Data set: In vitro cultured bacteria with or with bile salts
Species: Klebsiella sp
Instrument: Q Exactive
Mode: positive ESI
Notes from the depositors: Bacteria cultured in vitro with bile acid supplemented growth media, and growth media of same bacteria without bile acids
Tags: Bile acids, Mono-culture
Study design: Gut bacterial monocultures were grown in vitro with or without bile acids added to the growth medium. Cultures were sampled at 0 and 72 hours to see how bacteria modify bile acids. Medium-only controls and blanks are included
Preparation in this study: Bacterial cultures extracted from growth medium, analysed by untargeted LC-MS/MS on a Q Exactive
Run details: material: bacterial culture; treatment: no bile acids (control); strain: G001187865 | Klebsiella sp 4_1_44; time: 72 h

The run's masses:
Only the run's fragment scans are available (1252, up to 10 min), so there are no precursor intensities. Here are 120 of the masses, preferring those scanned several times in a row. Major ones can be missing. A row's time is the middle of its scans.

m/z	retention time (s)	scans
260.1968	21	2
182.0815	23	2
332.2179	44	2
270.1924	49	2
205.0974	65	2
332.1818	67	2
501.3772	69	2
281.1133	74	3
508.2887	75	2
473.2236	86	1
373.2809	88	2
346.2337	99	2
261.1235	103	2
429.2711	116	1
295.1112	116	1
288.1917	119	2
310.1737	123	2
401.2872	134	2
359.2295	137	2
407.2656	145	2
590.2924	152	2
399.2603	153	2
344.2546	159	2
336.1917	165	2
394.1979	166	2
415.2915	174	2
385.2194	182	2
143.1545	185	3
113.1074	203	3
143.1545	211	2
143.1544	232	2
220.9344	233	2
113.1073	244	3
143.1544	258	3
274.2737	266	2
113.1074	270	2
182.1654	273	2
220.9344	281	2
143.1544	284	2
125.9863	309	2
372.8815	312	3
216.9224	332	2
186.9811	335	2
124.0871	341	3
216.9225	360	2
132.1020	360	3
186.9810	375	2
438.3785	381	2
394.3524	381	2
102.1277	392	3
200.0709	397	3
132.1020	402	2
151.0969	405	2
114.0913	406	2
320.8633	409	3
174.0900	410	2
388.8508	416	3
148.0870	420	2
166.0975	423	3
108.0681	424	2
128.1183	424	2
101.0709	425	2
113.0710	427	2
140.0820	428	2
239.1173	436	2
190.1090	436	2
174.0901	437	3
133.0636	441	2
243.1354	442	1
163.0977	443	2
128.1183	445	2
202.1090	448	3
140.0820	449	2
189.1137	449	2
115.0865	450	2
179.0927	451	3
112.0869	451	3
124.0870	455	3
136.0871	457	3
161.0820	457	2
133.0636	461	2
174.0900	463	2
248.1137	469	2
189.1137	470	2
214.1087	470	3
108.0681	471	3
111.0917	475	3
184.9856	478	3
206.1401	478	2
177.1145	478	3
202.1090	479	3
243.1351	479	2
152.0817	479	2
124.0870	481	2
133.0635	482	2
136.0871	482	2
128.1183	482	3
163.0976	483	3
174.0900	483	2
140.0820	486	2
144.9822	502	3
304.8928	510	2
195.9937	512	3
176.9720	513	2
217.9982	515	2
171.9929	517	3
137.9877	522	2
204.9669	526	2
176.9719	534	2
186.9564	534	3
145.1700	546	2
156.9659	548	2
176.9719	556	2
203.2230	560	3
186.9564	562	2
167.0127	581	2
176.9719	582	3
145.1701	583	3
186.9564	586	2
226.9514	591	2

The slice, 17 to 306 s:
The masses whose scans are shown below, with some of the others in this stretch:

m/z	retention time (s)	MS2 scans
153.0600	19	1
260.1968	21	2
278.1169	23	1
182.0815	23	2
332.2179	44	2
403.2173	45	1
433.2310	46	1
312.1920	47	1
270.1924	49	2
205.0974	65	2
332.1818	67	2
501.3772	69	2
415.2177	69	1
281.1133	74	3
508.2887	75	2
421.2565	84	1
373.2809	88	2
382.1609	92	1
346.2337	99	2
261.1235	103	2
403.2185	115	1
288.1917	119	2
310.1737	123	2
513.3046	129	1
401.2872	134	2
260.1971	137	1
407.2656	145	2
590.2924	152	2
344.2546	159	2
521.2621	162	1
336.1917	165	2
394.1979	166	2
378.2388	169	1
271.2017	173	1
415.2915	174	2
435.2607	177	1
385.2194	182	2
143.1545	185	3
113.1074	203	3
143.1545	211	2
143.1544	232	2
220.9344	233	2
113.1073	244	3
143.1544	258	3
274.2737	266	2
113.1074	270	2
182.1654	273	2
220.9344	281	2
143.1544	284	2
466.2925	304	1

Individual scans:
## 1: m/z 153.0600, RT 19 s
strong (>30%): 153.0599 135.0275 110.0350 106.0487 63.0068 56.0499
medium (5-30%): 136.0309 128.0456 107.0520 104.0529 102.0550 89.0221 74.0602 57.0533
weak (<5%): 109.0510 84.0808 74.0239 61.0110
The ion is C5H6N5O+. The selected precursor is its M+1 isotope peak.

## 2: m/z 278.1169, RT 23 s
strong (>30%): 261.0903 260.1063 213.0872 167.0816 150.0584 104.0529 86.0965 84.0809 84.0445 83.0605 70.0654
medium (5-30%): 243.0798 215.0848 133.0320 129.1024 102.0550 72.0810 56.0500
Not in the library, but it fragments like PyroGlu-Met (CSCCC(NC(=O)C1CCC(=O)N1)C(=O)O) offset by +17.0265 = +H3N. That gives C10H20N3O4S+. The scaffold is a hypothesis.
Fragment ions: 261.0903 C10H17N2O4S+ loss of NH3; 260.1063 C10H18N3O3S+ loss of H2O; 243.0798 C10H15N2O3S+ loss of H2O + NH3; 215.0848 C9H15N2O2S+ loss of CH5NO2; 213.0872 C9H13N2O4+; 167.0816 C8H11N2O2+; 150.0584 C5H12NO2S+; 133.0320 C5H9O2S+; 129.1024 C6H13N2O+; 104.0529 C4H10NS+; 102.0550 C4H8NO2+; 86.0965 C5H12N+; 84.0809 C5H10N+; 84.0445 C4H6NO+

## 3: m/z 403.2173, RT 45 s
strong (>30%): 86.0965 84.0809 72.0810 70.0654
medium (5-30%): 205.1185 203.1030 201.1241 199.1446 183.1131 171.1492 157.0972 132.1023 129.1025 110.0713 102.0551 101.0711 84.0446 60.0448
C17H31N4O7+; most likely C17H30N4O7 as [M+H]+. No structure assigned. Estimated probability 0.92.
Fragment ions: 205.1185 C8H17N2O4+; 203.1030 C8H15N2O4+; 201.1241 C9H17N2O3+; 199.1446 C10H19N2O2+; 183.1131 C9H15N2O2+; 171.1492 C9H19N2O+; 157.0972 C7H13N2O2+; 132.1023 C6H14NO2+; 129.1025 C6H13N2O+; 110.0713 C5H8N3+; 102.0551 C4H8NO2+; 101.0711 C4H9N2O+; 86.0965 C5H12N+; 84.0809 C5H10N+; 84.0446 C4H6NO+; 72.0810 C4H10N+; 70.0654 C4H8N+; 60.0448 C2H6NO+

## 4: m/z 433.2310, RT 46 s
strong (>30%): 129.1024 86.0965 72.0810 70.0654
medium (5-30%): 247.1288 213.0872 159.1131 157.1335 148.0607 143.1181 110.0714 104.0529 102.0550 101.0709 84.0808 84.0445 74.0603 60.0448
Best ion formula, uncertain: C18H33N4O8+. Another ion of the same compound would help confirm this. Estimated probability 0.69.
Fragment ions: 247.1288 C10H19N2O5+; 213.0872 C9H13N2O4+; 159.1131 C7H15N2O2+; 157.1335 C8H17N2O+; 148.0607 C5H10NO4+; 143.1181 C7H15N2O+; 129.1024 C6H13N2O+; 110.0714 C5H8N3+; 102.0550 C4H8NO2+; 101.0709 C4H9N2O+; 86.0965 C5H12N+; 84.0808 C5H10N+; 84.0445 C4H6NO+; 74.0603 C3H8NO+; 72.0810 C4H10N+; 70.0654 C4H8N+; 60.0448 C2H6NO+

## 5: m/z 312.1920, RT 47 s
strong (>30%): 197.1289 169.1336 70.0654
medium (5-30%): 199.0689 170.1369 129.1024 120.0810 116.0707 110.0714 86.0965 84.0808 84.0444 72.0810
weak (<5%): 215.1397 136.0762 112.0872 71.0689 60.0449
C15H26N3O4+; most likely C15H25N3O4 as [M+H]+. No structure assigned. Estimated probability 0.98.
Fragment ions: 215.1397 C10H19N2O3+ loss of C5H7NO; 197.1289 C10H17N2O2+; 169.1336 C9H17N2O+; 136.0762 C8H10NO+; 129.1024 C6H13N2O+; 120.0810 C8H10N+; 116.0707 C5H10NO2+; 110.0714 C5H8N3+; 86.0965 C5H12N+; 84.0808 C5H10N+; 84.0444 C4H6NO+; 72.0810 C4H10N+; 70.0654 C4H8N+

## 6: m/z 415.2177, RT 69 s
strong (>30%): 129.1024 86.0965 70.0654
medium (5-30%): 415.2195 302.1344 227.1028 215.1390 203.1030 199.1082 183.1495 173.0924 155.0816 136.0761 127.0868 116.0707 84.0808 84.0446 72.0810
Best ion formula, uncertain: C18H31N4O7+. Estimated probability 0.77.
Fragment ions: 415.2195 C18H31N4O7+ precursor; 302.1344 C12H20N3O6+; 227.1028 C10H15N2O4+; 215.1390 C10H19N2O3+; 203.1030 C8H15N2O4+; 199.1082 C9H15N2O3+; 183.1495 C10H19N2O+; 173.0924 C7H13N2O3+; 155.0816 C7H11N2O2+; 136.0761 C8H10NO+; 129.1024 C6H13N2O+; 127.0868 C6H11N2O+; 116.0707 C5H10NO2+; 86.0965 C5H12N+; 84.0808 C5H10N+; 84.0446 C4H6NO+; 72.0810 C4H10N+; 70.0654 C4H8N+

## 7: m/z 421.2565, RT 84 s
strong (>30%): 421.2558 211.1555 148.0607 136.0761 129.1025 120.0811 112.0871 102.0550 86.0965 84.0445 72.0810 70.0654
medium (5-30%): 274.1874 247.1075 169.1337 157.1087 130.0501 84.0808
C20H33N6O4+; most likely C20H32N6O4 as [M+H]+. No structure assigned. Estimated probability 0.96. Class: Polypeptides.
Fragment ions: 421.2558 C20H33N6O4+ precursor; 274.1874 C11H24N5O3+; 247.1075 C13H15N2O3+; 211.1555 C10H19N4O+; 169.1337 C9H17N2O+; 157.1087 C6H13N4O+; 148.0607 C5H10NO4+; 136.0761 C8H10NO+; 130.0501 C5H8NO3+; 129.1025 C6H13N2O+; 120.0811 C8H10N+; 112.0871 C5H10N3+; 102.0550 C4H8NO2+; 86.0965 C5H12N+; 84.0808 C5H10N+; 84.0445 C4H6NO+; 72.0810 C4H10N+; 70.0654 C4H8N+
Structure candidates for C20H32N6O4 [M+H]+, most likely first: Arg-Val-Phe, CC(C)C(NC(=O)C(N)CCCN=C(N)N)C(=O)NC(Cc1ccccc1)C(=O)O 0.49; other 0.51

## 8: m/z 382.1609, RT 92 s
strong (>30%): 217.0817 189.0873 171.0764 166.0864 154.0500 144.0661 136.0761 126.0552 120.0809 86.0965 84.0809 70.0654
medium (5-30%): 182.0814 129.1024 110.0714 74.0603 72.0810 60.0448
C17H24N3O7+; most likely C17H23N3O7 as [M+H]+. No structure assigned. Estimated probability 0.94.
Fragment ions: 217.0817 C8H13N2O5+; 189.0873 C7H13N2O4+; 182.0814 C9H12NO3+; 171.0764 C7H11N2O3+; 166.0864 C9H12NO2+; 154.0500 C7H8NO3+; 144.0661 C6H10NO3+; 136.0761 C8H10NO+; 129.1024 C6H13N2O+; 126.0552 C6H8NO2+; 120.0809 C8H10N+; 110.0714 C5H8N3+; 86.0965 C5H12N+; 84.0809 C5H10N+; 74.0603 C3H8NO+; 72.0810 C4H10N+; 70.0654 C4H8N+; 60.0448 C2H6NO+
Structure candidates for C17H23N3O7 [M+H]+, most likely first: Asp-Thr-Phe, CC(O)C(NC(=O)C(N)CC(=O)O)C(=O)NC(Cc1ccccc1)C(=O)O 0.09; Ser-Glu-Phe, NC(CO)C(=O)NC(CCC(=O)O)C(=O)NC(Cc1ccccc1)C(=O)O 0.07; Glu-Ser-Phe, NC(CCC(=O)O)C(=O)NC(CO)C(=O)NC(Cc1ccccc1)C(=O)O 0.04; other 0.80

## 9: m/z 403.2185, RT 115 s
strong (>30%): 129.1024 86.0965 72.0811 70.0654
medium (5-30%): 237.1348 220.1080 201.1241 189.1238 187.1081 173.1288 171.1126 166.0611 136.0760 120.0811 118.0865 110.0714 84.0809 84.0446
C17H31N4O7+; most likely C17H30N4O7 as [M+H]+. No structure assigned. Estimated probability 0.92.
Fragment ions: 237.1348 C11H17N4O2+; 220.1080 C11H14N3O2+; 201.1241 C9H17N2O3+; 189.1238 C8H17N2O3+; 187.1081 C8H15N2O3+; 173.1288 C8H17N2O2+; 171.1126 C8H15N2O2+; 166.0611 C7H8N3O2+; 136.0760 C8H10NO+; 129.1024 C6H13N2O+; 120.0811 C8H10N+; 118.0865 C5H12NO2+; 110.0714 C5H8N3+; 86.0965 C5H12N+; 84.0809 C5H10N+; 84.0446 C4H6NO+; 72.0811 C4H10N+; 70.0654 C4H8N+

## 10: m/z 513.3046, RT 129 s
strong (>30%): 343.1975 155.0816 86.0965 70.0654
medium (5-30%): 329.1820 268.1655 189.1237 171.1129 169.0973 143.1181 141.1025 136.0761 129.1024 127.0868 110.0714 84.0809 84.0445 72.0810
C23H41N6O7+; most likely C23H40N6O7 as [M+H]+. No structure assigned. Estimated probability 0.90. Class: Polypeptides.
Fragment ions: 343.1975 C15H27N4O5+; 329.1820 C14H25N4O5+; 268.1655 C13H22N3O3+; 189.1237 C8H17N2O3+; 171.1129 C8H15N2O2+; 169.0973 C8H13N2O2+; 155.0816 C7H11N2O2+; 143.1181 C7H15N2O+; 141.1025 C7H13N2O+; 136.0761 C8H10NO+; 129.1024 C6H13N2O+; 127.0868 C6H11N2O+; 110.0714 C5H8N3+; 86.0965 C5H12N+; 84.0809 C5H10N+; 84.0445 C4H6NO+; 72.0810 C4H10N+; 70.0654 C4H8N+

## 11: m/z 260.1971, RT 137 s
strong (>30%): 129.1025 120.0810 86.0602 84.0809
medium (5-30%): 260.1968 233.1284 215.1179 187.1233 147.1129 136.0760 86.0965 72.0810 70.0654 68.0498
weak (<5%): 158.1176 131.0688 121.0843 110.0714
C12H26N3O3+; most likely C12H25N3O3 as [M+H]+. No structure assigned. Estimated probability 0.81. Class: Carboxylic acids and derivatives.
Fragment ions: 260.1968 C12H26N3O3+ precursor; 158.1176 C8H16NO2+; 147.1129 C6H15N2O2+; 136.0760 C8H10NO+; 129.1025 C6H13N2O+; 120.0810 C8H10N+; 110.0714 C5H8N3+; 86.0965 C5H12N+; 86.0602 C4H8NO+; 84.0809 C5H10N+; 72.0810 C4H10N+; 70.0654 C4H8N+; 68.0498 C4H6N+

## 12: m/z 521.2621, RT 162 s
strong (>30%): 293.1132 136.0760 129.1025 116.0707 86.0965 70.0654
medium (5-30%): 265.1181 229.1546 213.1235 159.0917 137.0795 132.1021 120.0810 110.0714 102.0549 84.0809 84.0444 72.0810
C25H37N4O8+; most likely C25H36N4O8 as [M+H]+. No structure assigned. Estimated probability 0.96. Class: Carboxylic acids and derivatives.
Fragment ions: 293.1132 C14H17N2O5+; 265.1181 C13H17N2O4+; 229.1546 C11H21N2O3+; 213.1235 C10H17N2O3+; 159.0917 C10H11N2+; 136.0760 C8H10NO+; 132.1021 C6H14NO2+; 129.1025 C6H13N2O+; 120.0810 C8H10N+; 116.0707 C5H10NO2+; 110.0714 C5H8N3+; 102.0549 C4H8NO2+; 86.0965 C5H12N+; 84.0809 C5H10N+; 84.0444 C4H6NO+; 72.0810 C4H10N+; 70.0654 C4H8N+
Structure candidates for C25H36N4O8 [M+H]+, most likely first: CCC(C)C(NC(=O)C(CCC(=O)O)NC(=O)C(N)Cc1ccc(O)cc1)C(=O)N1CCCC1C(=O)O (in silico) 0.08; CC(C)CC(NC(=O)C(CCC(=O)O)NC(=O)C(N)Cc1ccc(O)cc1)C(=O)N1CCCC1C(=O)O (in silico) 0.07; other 0.85

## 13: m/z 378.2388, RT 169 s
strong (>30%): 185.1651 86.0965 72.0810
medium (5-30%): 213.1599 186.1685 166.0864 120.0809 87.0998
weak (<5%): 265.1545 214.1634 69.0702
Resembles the [M+H]+ spectrum of Leucylvaline (CC(C)CC(N)C(=O)NC(C(=O)O)C(C)C, m/z 231.1703); the precursor differs by +C9H9NO. Ion C20H32N3O4+, neutral C20H31N3O4. The link is tentative.
Fragment ions: 265.1545 C14H21N2O3+; 185.1651 C10H21N2O+; 86.0965 C5H12N+; 72.0810 C4H10N+; 69.0702 C5H9+

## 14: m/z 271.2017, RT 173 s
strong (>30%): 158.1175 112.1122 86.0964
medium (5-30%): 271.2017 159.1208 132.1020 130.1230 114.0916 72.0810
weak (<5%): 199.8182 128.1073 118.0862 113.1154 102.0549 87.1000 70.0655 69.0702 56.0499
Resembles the [M+H]+ spectrum of H-Ile-Pro-OH (CCC(C)C(N)C(=O)N1CCCC1C(=O)O, m/z 229.1547); the precursor differs by +C3H6. Likely C14H26N2O3, observed as [M+H]+. Treat the relationship as a lead only.
Fragment ions: 271.2017 C14H27N2O3+ precursor; 158.1175 C8H16NO2+; 112.1122 C7H14N+; 86.0964 C5H12N+; 72.0810 C4H10N+; 70.0655 C4H8N+; 69.0702 C5H9+

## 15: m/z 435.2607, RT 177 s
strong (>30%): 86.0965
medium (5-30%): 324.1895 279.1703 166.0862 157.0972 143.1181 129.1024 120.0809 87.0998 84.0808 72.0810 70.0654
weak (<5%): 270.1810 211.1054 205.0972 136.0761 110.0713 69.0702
C22H35N4O5+; most likely C22H34N4O5 as [M+H]+. No structure assigned. Estimated probability 0.96. Class: Polypeptides.
Fragment ions: 279.1703 C15H23N2O3+; 270.1810 C13H24N3O3+; 166.0862 C9H12NO2+; 157.0972 C7H13N2O2+; 143.1181 C7H15N2O+; 129.1024 C6H13N2O+; 120.0809 C8H10N+; 86.0965 C5H12N+; 84.0808 C5H10N+; 72.0810 C4H10N+; 70.0654 C4H8N+
Structure candidates for C22H34N4O5 [M+H]+, most likely first: CC(C)CC(NC(=O)CNC(=O)C(N)C(C)C)C(=O)NC(Cc1ccccc1)C(=O)O (in silico) 0.14; other 0.86

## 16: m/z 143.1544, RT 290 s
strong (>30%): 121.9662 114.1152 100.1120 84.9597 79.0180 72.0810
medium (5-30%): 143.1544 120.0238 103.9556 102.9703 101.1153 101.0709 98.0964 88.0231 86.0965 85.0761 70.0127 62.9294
The ion is C8H19N2+. Estimated probability 0.90.
Fragment ions: 143.1544 C8H19N2+ precursor; 100.1120 C6H14N+ loss of C2H5N; 98.0964 C6H12N+ loss of C2H7N; 86.0965 C5H12N+ loss of C3H7N; 85.0761 C4H9N2+ loss of C4H10; 72.0810 C4H10N+ loss of C4H9N

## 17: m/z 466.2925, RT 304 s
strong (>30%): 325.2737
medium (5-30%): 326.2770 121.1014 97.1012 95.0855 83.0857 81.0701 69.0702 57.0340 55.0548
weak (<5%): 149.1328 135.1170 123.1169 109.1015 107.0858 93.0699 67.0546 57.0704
Level 3: LPE 17:1 | C22H44NO7P | [M+H]+.
Fragment ions: 325.2737 C20H37O3+; 121.1014 C9H13+; 109.1015 C8H13+; 107.0858 C8H11+; 97.1012 C7H13+; 95.0855 C7H11+; 83.0857 C6H11+; 81.0701 C6H9+; 69.0702 C5H9+; 67.0546 C5H7+; 57.0704 C4H9+; 57.0340 C3H5O+; 55.0548 C4H7+

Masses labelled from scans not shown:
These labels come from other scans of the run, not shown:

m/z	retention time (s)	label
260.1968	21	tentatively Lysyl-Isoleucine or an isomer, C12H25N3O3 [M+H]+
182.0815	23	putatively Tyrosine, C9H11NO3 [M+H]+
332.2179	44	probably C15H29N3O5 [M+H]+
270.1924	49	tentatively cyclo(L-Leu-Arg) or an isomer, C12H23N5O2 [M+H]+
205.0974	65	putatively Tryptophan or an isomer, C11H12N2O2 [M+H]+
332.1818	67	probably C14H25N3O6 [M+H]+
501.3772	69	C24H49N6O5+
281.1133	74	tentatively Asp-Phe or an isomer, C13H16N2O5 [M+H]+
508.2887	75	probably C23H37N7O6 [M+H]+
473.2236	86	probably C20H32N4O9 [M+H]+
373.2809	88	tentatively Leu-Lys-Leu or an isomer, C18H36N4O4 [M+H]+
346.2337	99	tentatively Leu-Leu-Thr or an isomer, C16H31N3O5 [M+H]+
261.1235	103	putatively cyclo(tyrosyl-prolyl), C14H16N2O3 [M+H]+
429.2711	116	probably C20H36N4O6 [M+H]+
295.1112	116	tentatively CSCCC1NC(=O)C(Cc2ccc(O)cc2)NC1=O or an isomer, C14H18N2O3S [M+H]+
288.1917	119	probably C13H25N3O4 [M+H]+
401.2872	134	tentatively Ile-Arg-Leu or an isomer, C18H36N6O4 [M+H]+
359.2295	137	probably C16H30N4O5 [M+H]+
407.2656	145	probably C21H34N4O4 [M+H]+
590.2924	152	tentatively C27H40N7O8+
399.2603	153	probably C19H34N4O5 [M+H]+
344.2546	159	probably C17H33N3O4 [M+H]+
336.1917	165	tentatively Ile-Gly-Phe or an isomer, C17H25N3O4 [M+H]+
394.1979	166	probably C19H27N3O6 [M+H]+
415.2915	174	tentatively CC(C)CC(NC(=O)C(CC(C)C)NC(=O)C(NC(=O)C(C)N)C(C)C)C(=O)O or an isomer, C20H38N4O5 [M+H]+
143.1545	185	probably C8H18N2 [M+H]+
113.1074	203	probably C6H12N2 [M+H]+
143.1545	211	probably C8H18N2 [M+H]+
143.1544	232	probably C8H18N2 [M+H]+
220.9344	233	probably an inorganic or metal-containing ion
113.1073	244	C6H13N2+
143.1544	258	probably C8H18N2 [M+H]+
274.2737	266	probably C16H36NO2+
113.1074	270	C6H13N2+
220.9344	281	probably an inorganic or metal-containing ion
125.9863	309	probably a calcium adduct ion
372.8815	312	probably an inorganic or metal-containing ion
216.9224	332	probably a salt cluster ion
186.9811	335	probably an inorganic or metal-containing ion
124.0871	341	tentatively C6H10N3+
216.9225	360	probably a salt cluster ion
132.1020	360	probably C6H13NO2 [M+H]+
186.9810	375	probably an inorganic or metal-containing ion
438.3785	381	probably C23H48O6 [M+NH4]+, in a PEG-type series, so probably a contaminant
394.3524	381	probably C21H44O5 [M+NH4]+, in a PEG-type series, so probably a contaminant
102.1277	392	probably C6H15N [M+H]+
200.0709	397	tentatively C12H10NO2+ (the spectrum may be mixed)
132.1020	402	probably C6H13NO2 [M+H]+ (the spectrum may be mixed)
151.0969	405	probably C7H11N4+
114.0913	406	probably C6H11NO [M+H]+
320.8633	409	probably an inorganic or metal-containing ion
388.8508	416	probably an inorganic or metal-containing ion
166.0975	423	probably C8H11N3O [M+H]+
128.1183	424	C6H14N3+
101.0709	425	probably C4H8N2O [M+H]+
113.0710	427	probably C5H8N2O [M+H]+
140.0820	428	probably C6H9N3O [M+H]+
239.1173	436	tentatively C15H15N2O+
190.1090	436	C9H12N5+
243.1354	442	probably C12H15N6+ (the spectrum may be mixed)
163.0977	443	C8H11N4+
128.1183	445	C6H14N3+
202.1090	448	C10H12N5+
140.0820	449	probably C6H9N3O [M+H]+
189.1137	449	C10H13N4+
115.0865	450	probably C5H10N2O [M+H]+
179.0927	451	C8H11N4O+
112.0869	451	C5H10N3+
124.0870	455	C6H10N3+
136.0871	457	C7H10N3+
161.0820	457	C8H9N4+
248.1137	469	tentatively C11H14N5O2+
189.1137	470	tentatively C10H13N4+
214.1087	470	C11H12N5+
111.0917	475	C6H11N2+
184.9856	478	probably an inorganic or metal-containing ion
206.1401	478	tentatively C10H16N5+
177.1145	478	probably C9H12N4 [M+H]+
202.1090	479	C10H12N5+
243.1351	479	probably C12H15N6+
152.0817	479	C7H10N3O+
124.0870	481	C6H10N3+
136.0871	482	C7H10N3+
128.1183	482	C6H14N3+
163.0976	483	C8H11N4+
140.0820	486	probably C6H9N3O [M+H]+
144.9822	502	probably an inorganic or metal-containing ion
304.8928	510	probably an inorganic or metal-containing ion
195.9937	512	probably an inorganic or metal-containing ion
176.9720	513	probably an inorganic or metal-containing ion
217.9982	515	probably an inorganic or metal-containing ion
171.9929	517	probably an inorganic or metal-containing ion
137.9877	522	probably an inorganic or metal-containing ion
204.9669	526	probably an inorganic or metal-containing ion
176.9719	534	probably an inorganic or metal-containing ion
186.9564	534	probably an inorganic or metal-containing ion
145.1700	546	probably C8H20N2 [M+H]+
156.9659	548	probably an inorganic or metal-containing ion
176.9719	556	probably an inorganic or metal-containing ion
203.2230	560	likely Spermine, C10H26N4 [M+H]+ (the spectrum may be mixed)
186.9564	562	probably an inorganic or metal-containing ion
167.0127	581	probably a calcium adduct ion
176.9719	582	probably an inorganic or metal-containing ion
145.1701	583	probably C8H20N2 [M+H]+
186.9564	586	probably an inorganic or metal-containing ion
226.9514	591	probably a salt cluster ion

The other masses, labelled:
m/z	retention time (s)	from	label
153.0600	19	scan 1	perhaps an isotope peak of C5H6N5O+
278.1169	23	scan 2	C10H20N3O4S+
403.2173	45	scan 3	probably C17H30N4O7 [M+H]+
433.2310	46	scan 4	tentatively C18H33N4O8+
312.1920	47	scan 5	probably C15H25N3O4 [M+H]+
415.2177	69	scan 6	tentatively C18H31N4O7+
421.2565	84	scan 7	probably C20H32N6O4 [M+H]+
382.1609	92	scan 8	probably C17H23N3O7 [M+H]+
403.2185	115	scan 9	probably C17H30N4O7 [M+H]+
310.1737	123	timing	probably [M+Na]+ of the molecule that gives 288.1917 (C13H25N3O4)
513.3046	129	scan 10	probably C23H40N6O7 [M+H]+
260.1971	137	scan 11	probably C12H25N3O3 [M+H]+
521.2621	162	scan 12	probably C25H36N4O8 [M+H]+
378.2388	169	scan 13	probably C20H31N3O4 [M+H]+
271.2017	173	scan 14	probably C14H26N2O3 [M+H]+
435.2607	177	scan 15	probably C22H34N4O5 [M+H]+
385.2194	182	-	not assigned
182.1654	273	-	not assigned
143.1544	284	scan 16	C8H19N2+
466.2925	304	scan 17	LPE 17:1, C22H44NO7P [M+H]+
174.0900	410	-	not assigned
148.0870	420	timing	probably [M+H-H2O]+ of the molecule that gives 166.0975 (C8H11N3O)
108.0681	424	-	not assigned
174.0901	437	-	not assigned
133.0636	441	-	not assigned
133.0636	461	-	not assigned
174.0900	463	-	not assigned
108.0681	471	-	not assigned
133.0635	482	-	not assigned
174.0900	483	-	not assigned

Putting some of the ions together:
- At 119 s, 2 masses probably come from one molecule, C13H25N3O4: 288.1917 [M+H]+ and 310.1737 [M+Na]+.
- At 423 s, 2 masses probably come from one molecule, C8H11N3O: 166.0975 [M+H]+ and 148.0870 [M+H-H2O]+.